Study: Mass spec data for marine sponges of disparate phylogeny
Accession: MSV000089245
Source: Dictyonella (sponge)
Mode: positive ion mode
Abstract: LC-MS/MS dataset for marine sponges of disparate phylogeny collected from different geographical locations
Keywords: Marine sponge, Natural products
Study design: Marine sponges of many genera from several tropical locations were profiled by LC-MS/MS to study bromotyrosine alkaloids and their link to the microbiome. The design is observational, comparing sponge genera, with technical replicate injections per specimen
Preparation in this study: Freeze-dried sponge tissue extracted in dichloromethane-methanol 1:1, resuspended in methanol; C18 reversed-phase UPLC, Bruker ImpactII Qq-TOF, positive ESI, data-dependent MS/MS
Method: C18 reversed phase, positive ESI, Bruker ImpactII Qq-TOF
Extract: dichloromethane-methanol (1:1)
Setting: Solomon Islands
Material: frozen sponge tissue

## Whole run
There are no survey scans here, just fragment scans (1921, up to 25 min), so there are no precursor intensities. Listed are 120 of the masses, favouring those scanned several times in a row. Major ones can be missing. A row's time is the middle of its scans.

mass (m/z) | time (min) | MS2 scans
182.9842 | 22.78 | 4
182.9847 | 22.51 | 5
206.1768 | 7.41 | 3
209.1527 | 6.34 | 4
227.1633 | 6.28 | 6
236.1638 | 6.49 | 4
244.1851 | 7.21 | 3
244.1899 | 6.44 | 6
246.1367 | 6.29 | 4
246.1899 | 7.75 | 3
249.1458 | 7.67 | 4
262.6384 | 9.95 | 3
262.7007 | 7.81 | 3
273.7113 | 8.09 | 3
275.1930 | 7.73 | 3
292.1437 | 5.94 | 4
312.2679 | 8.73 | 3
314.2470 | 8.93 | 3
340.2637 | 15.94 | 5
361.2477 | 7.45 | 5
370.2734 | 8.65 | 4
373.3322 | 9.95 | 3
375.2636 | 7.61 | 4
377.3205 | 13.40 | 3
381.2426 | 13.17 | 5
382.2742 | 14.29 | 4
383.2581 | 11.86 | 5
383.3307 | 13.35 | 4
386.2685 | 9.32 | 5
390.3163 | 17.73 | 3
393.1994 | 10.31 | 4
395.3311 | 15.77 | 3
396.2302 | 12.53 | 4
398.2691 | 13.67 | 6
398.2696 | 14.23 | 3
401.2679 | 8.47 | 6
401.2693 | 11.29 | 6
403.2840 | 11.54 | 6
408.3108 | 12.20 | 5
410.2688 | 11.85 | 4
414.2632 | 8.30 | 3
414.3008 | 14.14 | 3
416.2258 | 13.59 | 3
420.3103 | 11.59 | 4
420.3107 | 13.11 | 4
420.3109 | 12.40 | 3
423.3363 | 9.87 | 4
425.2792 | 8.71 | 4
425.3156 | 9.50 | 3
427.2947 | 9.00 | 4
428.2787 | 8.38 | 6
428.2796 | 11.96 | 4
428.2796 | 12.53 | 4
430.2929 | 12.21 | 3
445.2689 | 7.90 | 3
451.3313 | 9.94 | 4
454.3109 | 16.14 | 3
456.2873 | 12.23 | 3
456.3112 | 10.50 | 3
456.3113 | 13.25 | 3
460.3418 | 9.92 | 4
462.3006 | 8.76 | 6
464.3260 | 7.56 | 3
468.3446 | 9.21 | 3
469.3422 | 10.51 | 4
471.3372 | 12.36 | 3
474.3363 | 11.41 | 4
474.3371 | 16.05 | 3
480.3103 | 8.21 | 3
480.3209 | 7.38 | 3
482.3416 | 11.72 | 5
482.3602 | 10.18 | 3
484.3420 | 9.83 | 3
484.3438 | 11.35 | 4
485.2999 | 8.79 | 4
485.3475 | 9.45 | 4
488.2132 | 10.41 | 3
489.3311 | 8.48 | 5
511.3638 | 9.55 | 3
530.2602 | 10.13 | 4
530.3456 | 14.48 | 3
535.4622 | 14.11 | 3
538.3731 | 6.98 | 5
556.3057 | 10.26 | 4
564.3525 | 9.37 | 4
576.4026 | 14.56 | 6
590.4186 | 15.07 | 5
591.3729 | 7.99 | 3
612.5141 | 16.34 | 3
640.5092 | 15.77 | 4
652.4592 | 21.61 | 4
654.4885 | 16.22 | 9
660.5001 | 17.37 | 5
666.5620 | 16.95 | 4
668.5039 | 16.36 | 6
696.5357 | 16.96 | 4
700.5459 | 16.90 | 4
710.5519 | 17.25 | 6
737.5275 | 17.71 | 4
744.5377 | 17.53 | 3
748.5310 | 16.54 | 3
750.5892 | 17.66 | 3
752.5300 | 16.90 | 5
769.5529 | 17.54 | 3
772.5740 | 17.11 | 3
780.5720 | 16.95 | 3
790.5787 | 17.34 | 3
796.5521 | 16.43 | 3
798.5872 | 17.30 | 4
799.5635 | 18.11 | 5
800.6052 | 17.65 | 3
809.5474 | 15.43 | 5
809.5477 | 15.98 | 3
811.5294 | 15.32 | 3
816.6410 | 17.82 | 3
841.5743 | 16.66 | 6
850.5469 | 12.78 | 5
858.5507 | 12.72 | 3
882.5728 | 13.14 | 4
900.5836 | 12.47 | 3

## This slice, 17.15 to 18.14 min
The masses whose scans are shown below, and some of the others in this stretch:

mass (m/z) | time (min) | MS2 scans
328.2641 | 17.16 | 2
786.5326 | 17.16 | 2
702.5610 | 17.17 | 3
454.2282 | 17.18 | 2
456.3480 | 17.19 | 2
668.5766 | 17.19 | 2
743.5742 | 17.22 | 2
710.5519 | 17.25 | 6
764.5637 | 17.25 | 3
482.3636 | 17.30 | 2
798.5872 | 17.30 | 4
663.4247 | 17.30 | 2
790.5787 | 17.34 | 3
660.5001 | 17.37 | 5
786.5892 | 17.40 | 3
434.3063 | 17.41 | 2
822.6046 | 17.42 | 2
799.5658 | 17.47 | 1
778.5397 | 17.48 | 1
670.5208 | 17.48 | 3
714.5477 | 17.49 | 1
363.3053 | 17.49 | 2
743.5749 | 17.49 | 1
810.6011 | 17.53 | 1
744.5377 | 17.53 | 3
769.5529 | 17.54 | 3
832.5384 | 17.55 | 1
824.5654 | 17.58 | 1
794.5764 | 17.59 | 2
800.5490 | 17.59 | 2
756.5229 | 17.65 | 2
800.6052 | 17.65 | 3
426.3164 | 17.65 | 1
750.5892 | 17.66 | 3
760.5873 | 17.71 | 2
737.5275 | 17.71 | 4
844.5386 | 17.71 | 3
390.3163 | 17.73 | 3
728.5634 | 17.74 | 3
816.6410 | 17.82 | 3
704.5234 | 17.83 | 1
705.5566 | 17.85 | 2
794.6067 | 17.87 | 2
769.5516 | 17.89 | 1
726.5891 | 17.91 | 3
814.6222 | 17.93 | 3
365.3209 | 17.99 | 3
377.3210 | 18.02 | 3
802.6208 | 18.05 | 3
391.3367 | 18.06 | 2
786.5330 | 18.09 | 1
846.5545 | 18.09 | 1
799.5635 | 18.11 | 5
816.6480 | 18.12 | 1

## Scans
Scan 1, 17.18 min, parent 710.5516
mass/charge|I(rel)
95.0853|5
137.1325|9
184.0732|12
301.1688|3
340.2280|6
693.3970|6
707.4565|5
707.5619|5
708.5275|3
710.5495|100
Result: Fragments with one fitting formula: 95.0853 C7H11+.

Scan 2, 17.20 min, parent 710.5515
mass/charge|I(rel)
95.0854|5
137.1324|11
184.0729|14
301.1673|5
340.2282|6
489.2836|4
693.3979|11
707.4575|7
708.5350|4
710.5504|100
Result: Fragments with one fitting formula: 95.0854 C7H11+.

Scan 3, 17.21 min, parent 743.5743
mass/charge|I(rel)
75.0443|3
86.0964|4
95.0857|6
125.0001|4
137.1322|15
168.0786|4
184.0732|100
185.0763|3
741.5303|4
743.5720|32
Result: Fragments with one fitting formula: 95.0857 C7H11+.

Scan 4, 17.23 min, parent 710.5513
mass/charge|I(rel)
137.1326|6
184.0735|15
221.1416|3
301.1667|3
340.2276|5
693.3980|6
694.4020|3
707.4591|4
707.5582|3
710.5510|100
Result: Unknown.

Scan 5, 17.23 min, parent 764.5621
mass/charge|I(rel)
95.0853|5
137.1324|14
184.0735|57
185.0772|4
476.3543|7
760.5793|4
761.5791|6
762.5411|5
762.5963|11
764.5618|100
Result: [M+H]+ of PC O-36:6, C44H78NO7P (rule-based lipid annotation). Sum composition; the individual chains are not resolved.
Annotated peaks:
95.0853 C7H11+
184.0735 C5H15NO4P+
764.5618 precursor

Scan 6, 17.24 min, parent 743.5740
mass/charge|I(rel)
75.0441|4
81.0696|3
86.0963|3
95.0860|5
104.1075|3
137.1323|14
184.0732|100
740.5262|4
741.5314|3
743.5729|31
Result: Fragments with one fitting formula: 95.0860 C7H11+.

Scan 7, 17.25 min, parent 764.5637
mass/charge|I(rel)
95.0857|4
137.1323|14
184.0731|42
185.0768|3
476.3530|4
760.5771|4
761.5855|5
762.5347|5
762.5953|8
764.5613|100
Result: Tentative composition C44H79NO7P+. This scan alone may not settle the call.
Annotated peaks:
95.0857 C7H11+
184.0731 C5H15NO4P+
476.3530 C25H51NO5P+
764.5613 precursor

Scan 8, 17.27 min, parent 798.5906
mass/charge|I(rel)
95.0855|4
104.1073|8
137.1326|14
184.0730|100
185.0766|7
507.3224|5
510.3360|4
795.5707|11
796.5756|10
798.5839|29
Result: Fragments with one fitting formula: 104.1073 C5H14NO+.

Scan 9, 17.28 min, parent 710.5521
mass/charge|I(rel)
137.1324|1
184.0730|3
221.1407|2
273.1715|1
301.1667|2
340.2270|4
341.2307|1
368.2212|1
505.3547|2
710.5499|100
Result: Candidate ion formulas, none certain: C41H77NO6P+, score 0.09.

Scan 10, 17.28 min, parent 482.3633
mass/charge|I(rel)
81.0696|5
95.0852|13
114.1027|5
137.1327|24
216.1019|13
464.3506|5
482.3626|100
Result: Candidate ion formulas, none certain: C31H48NO3+, score 0.81; C24H53NO6P+, score 0.18. Top candidate: [M+H]+ of C31H47NO3. If C31H48NO3+: assigned ions: 464.3506 C31H46NO2+, 216.1019 C13H14NO2+, 95.0852 C7H11+, 81.0696 C6H9+. Mass differences fit H2O to 464.3506.

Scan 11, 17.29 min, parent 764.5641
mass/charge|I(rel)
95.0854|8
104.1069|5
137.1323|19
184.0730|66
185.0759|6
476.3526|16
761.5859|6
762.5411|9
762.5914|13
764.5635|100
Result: Tentative composition C44H79NO7P+. This scan alone may not settle the call.
Annotated peaks:
95.0854 C7H11+
104.1069 C5H14NO+
184.0730 C5H15NO4P+
476.3526 C25H51NO5P+
764.5635 precursor

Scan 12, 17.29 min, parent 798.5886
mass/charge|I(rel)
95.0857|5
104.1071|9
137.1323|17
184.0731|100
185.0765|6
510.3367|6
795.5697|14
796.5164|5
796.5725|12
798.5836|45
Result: Fragments with one fitting formula: 104.1071 C5H14NO+, 95.0857 C7H11+.

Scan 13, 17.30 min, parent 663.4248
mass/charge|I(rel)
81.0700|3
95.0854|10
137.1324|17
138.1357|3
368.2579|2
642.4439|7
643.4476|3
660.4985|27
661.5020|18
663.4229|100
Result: Fragments with one fitting formula: 95.0854 C7H11+, 81.0700 C6H9+.

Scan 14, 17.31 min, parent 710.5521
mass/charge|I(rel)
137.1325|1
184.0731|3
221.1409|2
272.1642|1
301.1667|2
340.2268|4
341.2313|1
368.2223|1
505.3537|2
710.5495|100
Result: Candidate ion formulas, none certain: C41H77NO6P+, score 0.09.

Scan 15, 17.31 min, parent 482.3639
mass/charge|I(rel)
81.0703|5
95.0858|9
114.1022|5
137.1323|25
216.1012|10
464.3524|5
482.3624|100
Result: Mass differences fit H2O to 464.3524. Fragments with one fitting formula: 95.0858 C7H11+, 81.0703 C6H9+.

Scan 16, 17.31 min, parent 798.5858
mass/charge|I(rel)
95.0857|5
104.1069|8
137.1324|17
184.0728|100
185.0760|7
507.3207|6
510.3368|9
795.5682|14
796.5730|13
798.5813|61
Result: Fragments with one fitting formula: 104.1069 C5H14NO+, 95.0857 C7H11+.

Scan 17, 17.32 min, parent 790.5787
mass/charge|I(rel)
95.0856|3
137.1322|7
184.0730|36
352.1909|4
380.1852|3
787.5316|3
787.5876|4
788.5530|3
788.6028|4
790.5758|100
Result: Tentatively the lipid PC O-38:7 (C46H80NO7P, [M+H]+). This scan alone may not settle the call.
Annotated peaks:
95.0856 C7H11+
184.0730 C5H15NO4P+
790.5758 precursor

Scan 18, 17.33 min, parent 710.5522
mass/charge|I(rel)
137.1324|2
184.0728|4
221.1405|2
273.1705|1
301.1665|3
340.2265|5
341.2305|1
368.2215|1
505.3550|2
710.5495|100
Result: No confident match or formula.

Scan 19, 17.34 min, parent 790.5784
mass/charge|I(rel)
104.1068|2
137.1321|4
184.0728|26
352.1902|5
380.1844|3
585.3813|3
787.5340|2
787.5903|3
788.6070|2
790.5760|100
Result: [M+H]+ of PC O-38:7, C46H80NO7P (rule-based lipid annotation). Only the total of carbons and double bonds is known.
Annotated peaks:
104.1068 C5H14NO+
184.0728 C5H15NO4P+
790.5760 precursor

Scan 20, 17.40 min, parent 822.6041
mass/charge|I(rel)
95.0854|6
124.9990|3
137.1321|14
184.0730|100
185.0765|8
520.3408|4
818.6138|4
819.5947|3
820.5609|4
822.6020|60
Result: Composition C47H85NO8P+; not identified further.
Annotated peaks:
95.0854 C7H11+
184.0730 C5H15NO4P+
520.3408 C26H51NO7P+
822.6020 precursor

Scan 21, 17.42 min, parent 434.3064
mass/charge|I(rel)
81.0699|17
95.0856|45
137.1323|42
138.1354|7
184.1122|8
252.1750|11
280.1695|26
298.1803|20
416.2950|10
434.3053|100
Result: C29H40NO2+; most likely C29H39NO2 as [M+H]+. No structure assigned.
Annotated peaks:
81.0699 C6H9+
95.0856 C7H11+
184.1122 C13H14N+
252.1750 C18H22N+
280.1695 C19H22NO+
298.1803 C19H24NO2+
416.2950 C29H38NO+ (H2O lost)
434.3053 precursor

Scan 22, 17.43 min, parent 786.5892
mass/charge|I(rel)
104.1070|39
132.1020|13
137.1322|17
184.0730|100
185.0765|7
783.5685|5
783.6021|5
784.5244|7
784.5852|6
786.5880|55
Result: Fragments with one fitting formula: 104.1070 C5H14NO+. Commonly read as 104.1070 (choline), though other structures fit.

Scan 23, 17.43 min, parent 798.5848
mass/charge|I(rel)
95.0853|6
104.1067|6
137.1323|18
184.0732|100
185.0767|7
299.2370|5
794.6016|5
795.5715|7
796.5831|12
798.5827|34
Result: Fragments with one fitting formula: 104.1067 C5H14NO+, 95.0853 C7H11+.

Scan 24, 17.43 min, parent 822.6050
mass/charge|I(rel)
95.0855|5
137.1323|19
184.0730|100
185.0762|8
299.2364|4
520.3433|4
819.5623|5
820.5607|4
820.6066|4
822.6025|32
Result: Tentative composition C47H85NO8P+.
Annotated peaks:
95.0855 C7H11+
184.0730 C5H15NO4P+
822.6025 precursor

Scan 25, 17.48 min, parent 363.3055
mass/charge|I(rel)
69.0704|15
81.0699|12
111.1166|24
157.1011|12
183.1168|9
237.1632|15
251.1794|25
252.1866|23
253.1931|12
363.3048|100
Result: Composition C27H39+; not identified further.
Annotated peaks:
69.0704 C5H9+
81.0699 C6H9+
111.1166 C8H15+
157.1011 C12H13+
183.1168 C14H15+
237.1632 C18H21+
251.1794 C19H23+
253.1931 C19H25+
363.3048 precursor

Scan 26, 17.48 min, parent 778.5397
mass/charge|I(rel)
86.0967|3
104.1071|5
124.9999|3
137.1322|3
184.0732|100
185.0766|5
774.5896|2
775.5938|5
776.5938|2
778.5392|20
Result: Level 3: PC 36:6 | C44H76NO8P | [M+H]+.
Annotated peaks:
104.1071 C5H14NO+
184.0732 C5H15NO4P+
778.5392 precursor

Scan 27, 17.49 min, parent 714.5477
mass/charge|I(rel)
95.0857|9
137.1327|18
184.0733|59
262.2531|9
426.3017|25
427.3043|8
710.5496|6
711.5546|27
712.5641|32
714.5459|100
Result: Fragments with one fitting formula: 95.0857 C7H11+.

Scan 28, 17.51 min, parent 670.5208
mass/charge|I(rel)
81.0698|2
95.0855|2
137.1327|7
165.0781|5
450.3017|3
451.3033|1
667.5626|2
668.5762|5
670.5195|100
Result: Fragments with one fitting formula: 95.0855 C7H11+, 81.0698 C6H9+.

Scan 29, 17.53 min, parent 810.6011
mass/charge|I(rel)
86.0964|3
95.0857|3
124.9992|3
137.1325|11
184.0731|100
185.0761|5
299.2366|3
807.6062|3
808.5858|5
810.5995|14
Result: PC 38:4, C46H84NO8P, [M+H]+; phosphatidylcholine by its class-specific fragments. Only the total of carbons and double bonds is known.
Annotated peaks:
184.0731 C5H15NO4P+
810.5995 precursor

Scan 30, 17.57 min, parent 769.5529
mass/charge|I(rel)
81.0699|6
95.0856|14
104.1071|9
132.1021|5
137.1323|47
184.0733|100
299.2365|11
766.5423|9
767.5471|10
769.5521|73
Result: Fragments with one fitting formula: 104.1071 C5H14NO+, 95.0856 C7H11+, 81.0699 C6H9+.

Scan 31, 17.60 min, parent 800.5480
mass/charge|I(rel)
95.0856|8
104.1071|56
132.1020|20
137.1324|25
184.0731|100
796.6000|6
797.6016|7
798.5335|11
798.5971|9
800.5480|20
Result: Fragments with one fitting formula: 104.1071 C5H14NO+, 95.0856 C7H11+. Commonly read as 104.1071 (choline), though other structures fit.

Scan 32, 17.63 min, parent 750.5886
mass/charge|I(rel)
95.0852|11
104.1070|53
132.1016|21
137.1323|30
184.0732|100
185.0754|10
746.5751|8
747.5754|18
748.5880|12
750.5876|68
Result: Fragments with one fitting formula: 104.1070 C5H14NO+, 95.0852 C7H11+. Commonly read as 104.1070 (choline), though other structures fit.

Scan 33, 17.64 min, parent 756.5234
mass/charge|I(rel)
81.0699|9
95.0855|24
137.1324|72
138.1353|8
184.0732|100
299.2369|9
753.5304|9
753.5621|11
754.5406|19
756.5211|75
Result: Fragments with one fitting formula: 95.0855 C7H11+, 81.0699 C6H9+.

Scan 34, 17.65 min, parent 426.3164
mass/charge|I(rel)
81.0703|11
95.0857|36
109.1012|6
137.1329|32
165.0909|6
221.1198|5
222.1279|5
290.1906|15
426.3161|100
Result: Candidate ion formulas, none certain: C31H40N+, score 0.72. If C31H40N+: fragments: 290.1906 C21H24N+, 222.1279 C16H16N+, 109.1012 C8H13+, 95.0857 C7H11+, 81.0703 C6H9+.

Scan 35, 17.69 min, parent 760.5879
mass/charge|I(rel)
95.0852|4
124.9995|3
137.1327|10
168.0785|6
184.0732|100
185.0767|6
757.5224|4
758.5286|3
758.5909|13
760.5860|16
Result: phosphatidylcholine; PC 34:1; C42H82NO8P; [M+H]+.
Annotated peaks:
95.0852 C7H11+
168.0785 C5H15NO3P+
184.0732 C5H15NO4P+
760.5860 precursor

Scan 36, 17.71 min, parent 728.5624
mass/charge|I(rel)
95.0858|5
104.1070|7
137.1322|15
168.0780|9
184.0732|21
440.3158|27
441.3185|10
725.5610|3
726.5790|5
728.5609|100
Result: Precursor ion composition C41H79NO7P+; no structure assigned.
Annotated peaks:
95.0858 C7H11+
104.1070 C5H14NO+
168.0780 C5H15NO3P+
184.0732 C5H15NO4P+
440.3158 C21H47NO6P+
728.5609 precursor

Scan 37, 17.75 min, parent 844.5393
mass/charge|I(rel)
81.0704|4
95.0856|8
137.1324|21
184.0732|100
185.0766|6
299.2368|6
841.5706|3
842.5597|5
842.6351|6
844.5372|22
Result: Fragments with one fitting formula: 95.0856 C7H11+.

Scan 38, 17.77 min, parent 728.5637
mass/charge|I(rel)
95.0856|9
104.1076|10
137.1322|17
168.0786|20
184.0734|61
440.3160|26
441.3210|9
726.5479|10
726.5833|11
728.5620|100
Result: Candidate ion formulas, none certain: C41H79NO7P+, score 0.10. Fragments with one fitting formula: 104.1076 C5H14NO+, 95.0856 C7H11+. Commonly read as 104.1076 (choline), though other structures fit.

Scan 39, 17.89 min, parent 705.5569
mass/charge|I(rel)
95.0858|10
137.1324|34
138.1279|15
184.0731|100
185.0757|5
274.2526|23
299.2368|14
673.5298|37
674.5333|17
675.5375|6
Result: Tentative composition C38H78N2O7P+.
Annotated peaks:
95.0858 C7H11+
138.1279 C9H16N+
184.0731 C5H15NO4P+
274.2526 C19H32N+
299.2368 C21H31O+
673.5298 C37H74N2O6P+ (CH4O lost)

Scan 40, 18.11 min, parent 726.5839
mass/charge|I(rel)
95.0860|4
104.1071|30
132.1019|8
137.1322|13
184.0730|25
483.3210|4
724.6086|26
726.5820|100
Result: Fragments with one fitting formula: 104.1071 C5H14NO+, 95.0860 C7H11+. Commonly read as 104.1071 (choline), though other structures fit.

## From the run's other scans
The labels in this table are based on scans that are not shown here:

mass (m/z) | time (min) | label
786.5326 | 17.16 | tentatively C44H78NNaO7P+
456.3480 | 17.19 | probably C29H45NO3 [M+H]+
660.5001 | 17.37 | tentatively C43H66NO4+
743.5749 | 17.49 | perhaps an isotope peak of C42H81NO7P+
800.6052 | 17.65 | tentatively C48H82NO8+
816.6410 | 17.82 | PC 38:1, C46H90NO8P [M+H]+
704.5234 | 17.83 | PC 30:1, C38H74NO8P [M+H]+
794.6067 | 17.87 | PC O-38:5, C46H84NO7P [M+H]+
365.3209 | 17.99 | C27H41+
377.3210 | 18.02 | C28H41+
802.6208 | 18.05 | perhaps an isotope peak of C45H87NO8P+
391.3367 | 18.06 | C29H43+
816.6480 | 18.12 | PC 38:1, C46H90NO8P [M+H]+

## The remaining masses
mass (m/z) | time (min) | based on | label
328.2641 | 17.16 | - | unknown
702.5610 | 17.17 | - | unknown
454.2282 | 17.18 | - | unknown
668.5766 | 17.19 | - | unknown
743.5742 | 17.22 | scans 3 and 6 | unknown
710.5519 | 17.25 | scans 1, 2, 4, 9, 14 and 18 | unknown
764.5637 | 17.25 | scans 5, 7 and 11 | PC O-36:6, C44H78NO7P [M+H]+
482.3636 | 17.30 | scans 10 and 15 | unknown
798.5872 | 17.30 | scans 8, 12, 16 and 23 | unknown
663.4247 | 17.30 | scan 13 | unknown
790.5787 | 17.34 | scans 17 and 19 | PC O-38:7, C46H80NO7P [M+H]+
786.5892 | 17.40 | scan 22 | unknown
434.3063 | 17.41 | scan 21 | probably C29H39NO2 [M+H]+
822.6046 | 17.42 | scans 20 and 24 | C47H85NO8P+
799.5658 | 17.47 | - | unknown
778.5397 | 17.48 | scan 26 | PC 36:6, C44H76NO8P [M+H]+
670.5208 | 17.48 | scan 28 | unknown
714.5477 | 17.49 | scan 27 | unknown
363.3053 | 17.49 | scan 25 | C27H39+
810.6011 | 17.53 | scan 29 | PC 38:4, C46H84NO8P [M+H]+
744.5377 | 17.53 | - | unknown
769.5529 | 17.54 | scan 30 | unknown
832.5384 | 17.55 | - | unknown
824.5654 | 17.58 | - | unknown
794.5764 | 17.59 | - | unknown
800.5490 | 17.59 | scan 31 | unknown
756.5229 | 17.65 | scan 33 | unknown
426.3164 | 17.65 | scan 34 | unknown
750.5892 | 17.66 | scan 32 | unknown
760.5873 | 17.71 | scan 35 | PC 34:1, C42H82NO8P [M+H]+
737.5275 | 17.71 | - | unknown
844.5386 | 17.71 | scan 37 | unknown
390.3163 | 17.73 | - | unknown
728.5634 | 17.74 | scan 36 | C41H79NO7P+
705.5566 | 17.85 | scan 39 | tentatively C38H78N2O7P+
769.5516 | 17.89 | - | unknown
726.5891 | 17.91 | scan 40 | unknown
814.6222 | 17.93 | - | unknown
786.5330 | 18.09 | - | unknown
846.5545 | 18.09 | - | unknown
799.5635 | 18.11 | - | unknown